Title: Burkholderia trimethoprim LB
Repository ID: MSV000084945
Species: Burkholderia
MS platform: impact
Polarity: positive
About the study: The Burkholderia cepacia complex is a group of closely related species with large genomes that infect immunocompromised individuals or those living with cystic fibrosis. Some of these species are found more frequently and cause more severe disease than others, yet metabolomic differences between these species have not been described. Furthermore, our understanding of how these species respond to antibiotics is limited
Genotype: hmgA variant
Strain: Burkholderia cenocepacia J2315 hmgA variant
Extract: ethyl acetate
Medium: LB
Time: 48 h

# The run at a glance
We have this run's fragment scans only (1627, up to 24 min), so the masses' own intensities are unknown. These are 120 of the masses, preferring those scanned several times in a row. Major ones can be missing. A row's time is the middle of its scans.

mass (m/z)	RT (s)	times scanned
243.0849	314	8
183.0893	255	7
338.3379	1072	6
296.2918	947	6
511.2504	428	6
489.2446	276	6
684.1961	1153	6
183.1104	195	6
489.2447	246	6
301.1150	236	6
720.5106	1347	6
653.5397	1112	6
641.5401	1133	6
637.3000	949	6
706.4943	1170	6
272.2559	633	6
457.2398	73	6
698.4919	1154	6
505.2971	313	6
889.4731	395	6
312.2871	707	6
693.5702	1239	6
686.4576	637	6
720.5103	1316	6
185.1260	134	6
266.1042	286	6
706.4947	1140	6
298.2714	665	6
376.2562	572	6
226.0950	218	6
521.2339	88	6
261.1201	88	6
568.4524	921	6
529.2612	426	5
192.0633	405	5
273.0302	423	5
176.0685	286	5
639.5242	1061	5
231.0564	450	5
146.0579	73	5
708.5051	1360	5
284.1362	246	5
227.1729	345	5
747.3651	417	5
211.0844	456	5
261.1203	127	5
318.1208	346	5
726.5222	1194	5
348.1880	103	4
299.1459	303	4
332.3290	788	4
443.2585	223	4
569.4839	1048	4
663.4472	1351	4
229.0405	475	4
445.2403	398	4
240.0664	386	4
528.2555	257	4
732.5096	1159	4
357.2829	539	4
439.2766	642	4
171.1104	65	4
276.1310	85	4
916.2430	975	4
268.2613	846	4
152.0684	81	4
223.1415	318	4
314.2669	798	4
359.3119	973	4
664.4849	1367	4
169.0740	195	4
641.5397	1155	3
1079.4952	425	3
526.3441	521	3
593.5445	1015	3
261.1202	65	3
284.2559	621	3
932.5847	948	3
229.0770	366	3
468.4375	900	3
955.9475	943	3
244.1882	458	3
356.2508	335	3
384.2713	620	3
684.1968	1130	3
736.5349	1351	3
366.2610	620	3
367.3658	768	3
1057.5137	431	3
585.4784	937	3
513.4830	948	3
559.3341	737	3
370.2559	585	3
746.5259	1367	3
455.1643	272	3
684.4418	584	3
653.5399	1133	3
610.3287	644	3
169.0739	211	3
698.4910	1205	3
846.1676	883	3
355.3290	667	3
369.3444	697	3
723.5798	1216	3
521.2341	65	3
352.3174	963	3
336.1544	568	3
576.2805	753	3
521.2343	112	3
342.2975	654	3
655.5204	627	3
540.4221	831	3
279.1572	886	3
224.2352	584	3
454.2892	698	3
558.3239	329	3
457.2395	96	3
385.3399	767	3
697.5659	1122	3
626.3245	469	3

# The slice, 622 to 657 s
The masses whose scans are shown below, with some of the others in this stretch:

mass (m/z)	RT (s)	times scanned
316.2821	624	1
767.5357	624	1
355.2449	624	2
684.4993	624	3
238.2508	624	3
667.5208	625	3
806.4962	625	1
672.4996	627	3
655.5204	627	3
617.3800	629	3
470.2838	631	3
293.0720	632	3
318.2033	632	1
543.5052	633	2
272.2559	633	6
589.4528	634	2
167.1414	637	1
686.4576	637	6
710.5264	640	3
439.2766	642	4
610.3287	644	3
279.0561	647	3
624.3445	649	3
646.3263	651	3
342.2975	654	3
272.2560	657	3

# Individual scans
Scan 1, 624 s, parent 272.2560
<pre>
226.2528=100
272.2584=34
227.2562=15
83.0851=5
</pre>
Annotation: Tentatively 2-aminohexadecanoic acid, CCCCCCCCCCCCCCC(N)C(=O)O or a related isomer (C16H33NO2, [M+H]+). Confidence 0.53. Class: Carboxylic acids and derivatives.
Fragment ions:
  272.2584 = precursor
  226.2528 = C15H32N+ (CH2O2 lost)
  83.0851 = C6H11+

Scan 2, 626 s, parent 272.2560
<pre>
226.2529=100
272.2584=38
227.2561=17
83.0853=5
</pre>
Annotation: Tentatively 2-aminohexadecanoic acid, CCCCCCCCCCCCCCC(N)C(=O)O or a related isomer (C16H33NO2, [M+H]+). Confidence 0.53. Class: Carboxylic acids and derivatives.
Fragment ions:
  272.2584 = precursor
  226.2529 = C15H32N+ (CH2O2 lost)
  83.0853 = C6H11+

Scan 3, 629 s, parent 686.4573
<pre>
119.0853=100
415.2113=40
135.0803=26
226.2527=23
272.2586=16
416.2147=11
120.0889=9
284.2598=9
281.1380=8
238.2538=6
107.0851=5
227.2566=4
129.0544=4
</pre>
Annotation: Low-mass fragments fit 135.0803 C9H11O+, 119.0853 C9H11+.

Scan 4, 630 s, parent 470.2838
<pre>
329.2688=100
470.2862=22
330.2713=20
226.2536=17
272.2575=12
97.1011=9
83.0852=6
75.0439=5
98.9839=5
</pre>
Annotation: C21H45NO8P+; most likely C21H44NO8P as [M+H]+. No structure assigned. Confidence 0.95. Class: Glycerophospholipids.
Fragment ions:
  470.2862 = precursor
  329.2688 = C19H37O4+
  272.2575 = C16H34NO2+
  98.9839 = H4O4P+
  97.1011 = C7H13+
  83.0852 = C6H11+
  75.0439 = C3H7O2+

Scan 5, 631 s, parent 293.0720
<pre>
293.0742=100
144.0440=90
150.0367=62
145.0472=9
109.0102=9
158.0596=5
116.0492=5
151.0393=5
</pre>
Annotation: C17H13N2OS+; most likely C17H12N2OS as [M+H]+. No structure assigned. Confidence 0.86.
Possible structures for C17H12N2OS [M+H]+ (probability):
  O=C(Cc1nc2ccccc2s1)c1c[nH]c2ccccc12 (in silico) (17%)
  N-(1-benzothiophen-5-yl)-1H-indole-3-carboxamide, O=C(Nc1ccc2sccc2c1)c1c[nH]c2ccccc12 (8%)
  none of these (75%)
Fragment ions:
  293.0742 = precursor
  158.0596 = C10H8NO+
  150.0367 = C8H8NS+
  144.0440 = C9H6NO+
  116.0492 = C8H6N+
  109.0102 = C6H5S+

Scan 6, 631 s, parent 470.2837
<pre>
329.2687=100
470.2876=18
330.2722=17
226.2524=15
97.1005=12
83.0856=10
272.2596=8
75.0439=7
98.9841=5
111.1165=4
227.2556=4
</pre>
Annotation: C21H45NO8P+; most likely C21H44NO8P as [M+H]+. No structure assigned. Confidence 0.95. Class: Glycerophospholipids.
Fragment ions:
  470.2876 = precursor
  329.2687 = C19H37O4+
  226.2524 = C15H32N+
  111.1165 = C8H15+
  98.9841 = H4O4P+
  97.1005 = C7H13+
  83.0856 = C6H11+
  75.0439 = C3H7O2+

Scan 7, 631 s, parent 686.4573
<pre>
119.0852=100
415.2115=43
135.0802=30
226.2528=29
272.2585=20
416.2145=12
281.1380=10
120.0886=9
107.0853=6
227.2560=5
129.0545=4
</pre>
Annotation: Low-mass fragments fit 135.0802 C9H11O+, 119.0852 C9H11+, 107.0853 C8H11+.

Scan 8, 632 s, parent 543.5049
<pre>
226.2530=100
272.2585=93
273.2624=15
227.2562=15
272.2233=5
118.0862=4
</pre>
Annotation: Elutes with scan 1, and together they fit one molecule, C16H33NO2, as [M+H]+ there and [2M+H]+ here. The ion is then C32H67N2O4+.
Fragment ions:
  272.2585 = C16H34NO2+
  226.2530 = C15H32N+
  118.0862 = C5H12NO2+

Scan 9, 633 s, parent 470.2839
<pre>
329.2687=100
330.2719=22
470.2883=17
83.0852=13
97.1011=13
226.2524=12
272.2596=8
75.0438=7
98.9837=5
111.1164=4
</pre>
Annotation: Composition C21H45NO8P+; not identified further. Confidence 0.96. Class: Glycerophospholipids.
Fragment ions:
  470.2883 = precursor
  329.2687 = C19H37O4+
  226.2524 = C15H32N+
  111.1164 = C8H15+
  98.9837 = H4O4P+
  97.1011 = C7H13+
  83.0852 = C6H11+
  75.0438 = C3H7O2+

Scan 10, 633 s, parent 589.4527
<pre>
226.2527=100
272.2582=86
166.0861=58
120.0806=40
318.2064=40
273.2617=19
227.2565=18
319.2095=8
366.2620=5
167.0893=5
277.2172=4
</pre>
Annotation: C35H61N2O5+; most likely C35H60N2O5 as [M+H]+. No structure assigned. Confidence 0.75.
Fragment ions:
  366.2620 = C21H36NO4+
  318.2064 = C19H28NO3+
  272.2582 = C16H34NO2+
  226.2527 = C15H32N+
  166.0861 = C9H12NO2+
  120.0806 = C8H10N+

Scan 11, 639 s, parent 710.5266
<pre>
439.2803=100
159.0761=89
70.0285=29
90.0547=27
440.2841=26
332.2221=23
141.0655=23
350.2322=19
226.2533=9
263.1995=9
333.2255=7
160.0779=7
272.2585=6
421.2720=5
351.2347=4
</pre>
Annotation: Low-mass fragments fit 159.0761 C6H11N2O3+, 141.0655 C6H9N2O2+, 90.0547 C3H8NO2+, 70.0285 C3H4NO+.

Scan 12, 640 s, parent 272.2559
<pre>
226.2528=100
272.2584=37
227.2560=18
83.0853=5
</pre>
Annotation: Tentatively 2-aminohexadecanoic acid, CCCCCCCCCCCCCCC(N)C(=O)O or a related isomer (C16H33NO2, [M+H]+). Confidence 0.53. Class: Carboxylic acids and derivatives.
Fragment ions:
  272.2584 = precursor
  226.2528 = C15H32N+ (CH2O2 lost)
  83.0853 = C6H11+

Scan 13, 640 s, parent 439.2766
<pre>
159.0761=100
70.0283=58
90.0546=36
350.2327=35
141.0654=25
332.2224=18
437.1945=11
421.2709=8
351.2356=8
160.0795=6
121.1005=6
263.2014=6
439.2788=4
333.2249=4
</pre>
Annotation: Best ion formula, uncertain: C23H39N2O6+. Confidence 0.88.
Fragment ions:
  439.2788 = precursor
  350.2327 = C20H32NO4+ (C3H7NO2 lost)
  159.0761 = C6H11N2O3+
  141.0654 = C6H9N2O2+
  121.1005 = C9H13+
  90.0546 = C3H8NO2+
  70.0283 = C3H4NO+

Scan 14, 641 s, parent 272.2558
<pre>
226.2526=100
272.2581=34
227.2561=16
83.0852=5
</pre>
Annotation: Tentatively 2-aminohexadecanoic acid, CCCCCCCCCCCCCCC(N)C(=O)O or a related isomer (C16H33NO2, [M+H]+). Confidence 0.53. Class: Carboxylic acids and derivatives.
Fragment ions:
  272.2581 = precursor
  226.2526 = C15H32N+ (CH2O2 lost)
  83.0852 = C6H11+

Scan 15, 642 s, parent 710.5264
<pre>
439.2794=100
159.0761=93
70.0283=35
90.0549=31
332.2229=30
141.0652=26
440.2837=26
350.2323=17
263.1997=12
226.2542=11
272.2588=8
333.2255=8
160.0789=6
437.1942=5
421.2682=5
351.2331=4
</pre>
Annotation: Low-mass fragments fit 159.0761 C6H11N2O3+, 141.0652 C6H9N2O2+, 90.0549 C3H8NO2+, 70.0283 C3H4NO+.

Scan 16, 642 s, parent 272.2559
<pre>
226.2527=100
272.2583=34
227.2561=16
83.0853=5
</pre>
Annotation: Tentatively 2-aminohexadecanoic acid, CCCCCCCCCCCCCCC(N)C(=O)O or a related isomer (C16H33NO2, [M+H]+). Confidence 0.53. Class: Carboxylic acids and derivatives.
Fragment ions:
  272.2583 = precursor
  226.2527 = C15H32N+ (CH2O2 lost)
  83.0853 = C6H11+

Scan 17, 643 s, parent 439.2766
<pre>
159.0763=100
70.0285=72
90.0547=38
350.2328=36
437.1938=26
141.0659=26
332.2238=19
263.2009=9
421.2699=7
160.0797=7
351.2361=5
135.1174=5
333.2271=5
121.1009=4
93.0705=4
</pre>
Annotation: Best ion formula, uncertain: C23H39N2O6+. Confidence 0.88.
Fragment ions:
  421.2699 = C23H37N2O5+ (H2O lost)
  159.0763 = C6H11N2O3+
  141.0659 = C6H9N2O2+
  135.1174 = C10H15+
  121.1009 = C9H13+
  93.0705 = C7H9+
  90.0547 = C3H8NO2+
  70.0285 = C3H4NO+

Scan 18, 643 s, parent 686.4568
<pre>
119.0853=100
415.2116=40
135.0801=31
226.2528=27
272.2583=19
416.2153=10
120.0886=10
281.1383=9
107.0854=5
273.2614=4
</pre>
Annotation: Low-mass fragments fit 135.0801 C9H11O+, 119.0853 C9H11+.

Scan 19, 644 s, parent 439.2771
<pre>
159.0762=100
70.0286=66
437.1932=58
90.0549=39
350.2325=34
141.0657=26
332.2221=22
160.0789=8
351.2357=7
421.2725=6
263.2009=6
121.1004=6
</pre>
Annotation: Best ion formula, uncertain: C23H39N2O6+. Confidence 0.88.
Fragment ions:
  350.2325 = C20H32NO4+ (C3H7NO2 lost)
  332.2221 = C20H30NO3+
  159.0762 = C6H11N2O3+
  141.0657 = C6H9N2O2+
  121.1004 = C9H13+
  90.0549 = C3H8NO2+
  70.0286 = C3H4NO+

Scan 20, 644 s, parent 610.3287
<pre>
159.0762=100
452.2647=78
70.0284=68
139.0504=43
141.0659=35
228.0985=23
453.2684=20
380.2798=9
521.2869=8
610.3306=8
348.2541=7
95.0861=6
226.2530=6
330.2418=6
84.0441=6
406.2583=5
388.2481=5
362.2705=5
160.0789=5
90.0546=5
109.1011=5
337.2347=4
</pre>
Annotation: Low-mass fragments fit 159.0762 C6H11N2O3+, 141.0659 C6H9N2O2+, 84.0441 C4H6NO+, 70.0284 C3H4NO+.

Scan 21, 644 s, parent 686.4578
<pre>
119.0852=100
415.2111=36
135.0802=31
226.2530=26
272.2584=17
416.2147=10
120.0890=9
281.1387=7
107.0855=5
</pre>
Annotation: Low-mass fragments fit 135.0802 C9H11O+, 119.0852 C9H11+, 107.0855 C8H11+.

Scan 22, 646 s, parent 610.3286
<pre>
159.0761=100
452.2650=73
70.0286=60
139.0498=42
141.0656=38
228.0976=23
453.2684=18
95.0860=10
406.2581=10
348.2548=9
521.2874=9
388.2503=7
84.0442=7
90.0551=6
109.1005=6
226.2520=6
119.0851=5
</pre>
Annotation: Formula candidates: C30H48N3O10+ 0.54. Under C30H48N3O10+: assigned ions: 406.2581 C23H36NO5+, 228.0976 C9H14N3O4+, 226.2520 C15H32N+, 159.0761 C6H11N2O3+, 141.0656 C6H9N2O2+, 139.0498 C6H7N2O2+, 119.0851 C9H11+, 109.1005 C8H13+, 95.0860 C7H11+, 90.0551 C3H8NO2+, 84.0442 C4H6NO+, 70.0286 C3H4NO+.

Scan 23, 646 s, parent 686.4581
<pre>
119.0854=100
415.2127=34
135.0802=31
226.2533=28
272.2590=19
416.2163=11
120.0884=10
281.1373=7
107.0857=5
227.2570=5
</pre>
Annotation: Low-mass fragments fit 135.0802 C9H11O+, 119.0854 C9H11+, 107.0857 C8H11+.

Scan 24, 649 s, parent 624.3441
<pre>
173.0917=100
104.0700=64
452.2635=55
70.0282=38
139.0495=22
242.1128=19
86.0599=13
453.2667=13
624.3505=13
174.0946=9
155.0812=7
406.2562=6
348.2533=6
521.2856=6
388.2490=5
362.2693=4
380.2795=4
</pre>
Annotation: Low-mass fragments fit 173.0917 C7H13N2O3+, 155.0812 C7H11N2O2+, 139.0495 C6H7N2O2+, 104.0700 C4H10NO2+, 86.0599 C4H8NO+, 70.0282 C3H4NO+. Formula candidates: C31H50N3O10+ 0.39.

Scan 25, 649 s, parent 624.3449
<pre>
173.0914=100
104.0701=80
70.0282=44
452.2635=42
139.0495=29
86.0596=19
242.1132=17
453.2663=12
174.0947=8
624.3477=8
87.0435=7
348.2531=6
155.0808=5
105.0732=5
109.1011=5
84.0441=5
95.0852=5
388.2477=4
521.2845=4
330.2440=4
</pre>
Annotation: Low-mass fragments fit 173.0914 C7H13N2O3+, 155.0808 C7H11N2O2+, 139.0495 C6H7N2O2+, 104.0701 C4H10NO2+, 87.0435 C4H7O2+, 86.0596 C4H8NO+, 70.0282 C3H4NO+.

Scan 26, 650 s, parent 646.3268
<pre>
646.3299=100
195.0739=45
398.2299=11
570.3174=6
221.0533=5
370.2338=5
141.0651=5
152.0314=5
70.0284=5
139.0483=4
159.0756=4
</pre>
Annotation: Low-mass fragments fit 159.0756 C6H11N2O3+, 141.0651 C6H9N2O2+, 70.0284 C3H4NO+.

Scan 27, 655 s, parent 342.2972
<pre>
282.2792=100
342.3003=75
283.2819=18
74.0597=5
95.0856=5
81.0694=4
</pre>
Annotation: Composition C20H40NO3+; not identified further. Confidence 1.00.
Possible structures (probability):
  CCCCCCCCCCCCCCCC(=O)C(CO)NC(C)=O as [M+H]+ (in silico) (16%)
  [(2S,3S,4R)-2-amino-3,4-dihydroxyoctadecyl] acetate, CCCCCCCCCCCCCCC(O)C(O)C(N)COC(C)=O as [M+H-H2O]+ (4%)
  none of these (80%)
Fragment ions:
  342.3003 = precursor
  282.2792 = C18H36NO+ (C2H4O2 lost)
  95.0856 = C7H11+
  81.0694 = C6H9+
  74.0597 = C3H8NO+

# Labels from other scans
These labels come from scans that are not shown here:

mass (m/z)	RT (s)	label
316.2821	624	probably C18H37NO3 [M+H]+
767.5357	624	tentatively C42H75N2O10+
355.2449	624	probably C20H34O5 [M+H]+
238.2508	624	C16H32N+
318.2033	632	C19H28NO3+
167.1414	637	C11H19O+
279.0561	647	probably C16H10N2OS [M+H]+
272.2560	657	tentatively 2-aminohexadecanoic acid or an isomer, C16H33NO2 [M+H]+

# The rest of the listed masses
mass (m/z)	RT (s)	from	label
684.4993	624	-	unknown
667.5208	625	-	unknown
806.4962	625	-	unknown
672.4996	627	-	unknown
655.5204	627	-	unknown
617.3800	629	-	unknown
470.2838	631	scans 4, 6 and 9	probably C21H44NO8P [M+H]+
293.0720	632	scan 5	probably C17H12N2OS [M+H]+
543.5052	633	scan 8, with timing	probably [2M+H]+ of the molecule that gives 272.2559 (tentatively 2-aminohexadecanoic acid or an isomer)
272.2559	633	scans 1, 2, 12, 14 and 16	tentatively 2-aminohexadecanoic acid or an isomer, C16H33NO2 [M+H]+
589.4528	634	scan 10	probably C35H60N2O5 [M+H]+
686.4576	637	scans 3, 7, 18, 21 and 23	unknown
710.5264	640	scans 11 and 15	unknown
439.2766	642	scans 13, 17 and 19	tentatively C23H39N2O6+
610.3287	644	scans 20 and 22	unknown
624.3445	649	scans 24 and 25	unknown
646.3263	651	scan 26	unknown
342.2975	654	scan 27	C20H40NO3+

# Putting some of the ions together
- At 633 s, 2 masses probably come from one molecule, tentatively 2-aminohexadecanoic acid or an isomer (C16H33NO2): 272.2559 [M+H]+ and 543.5052 [2M+H]+.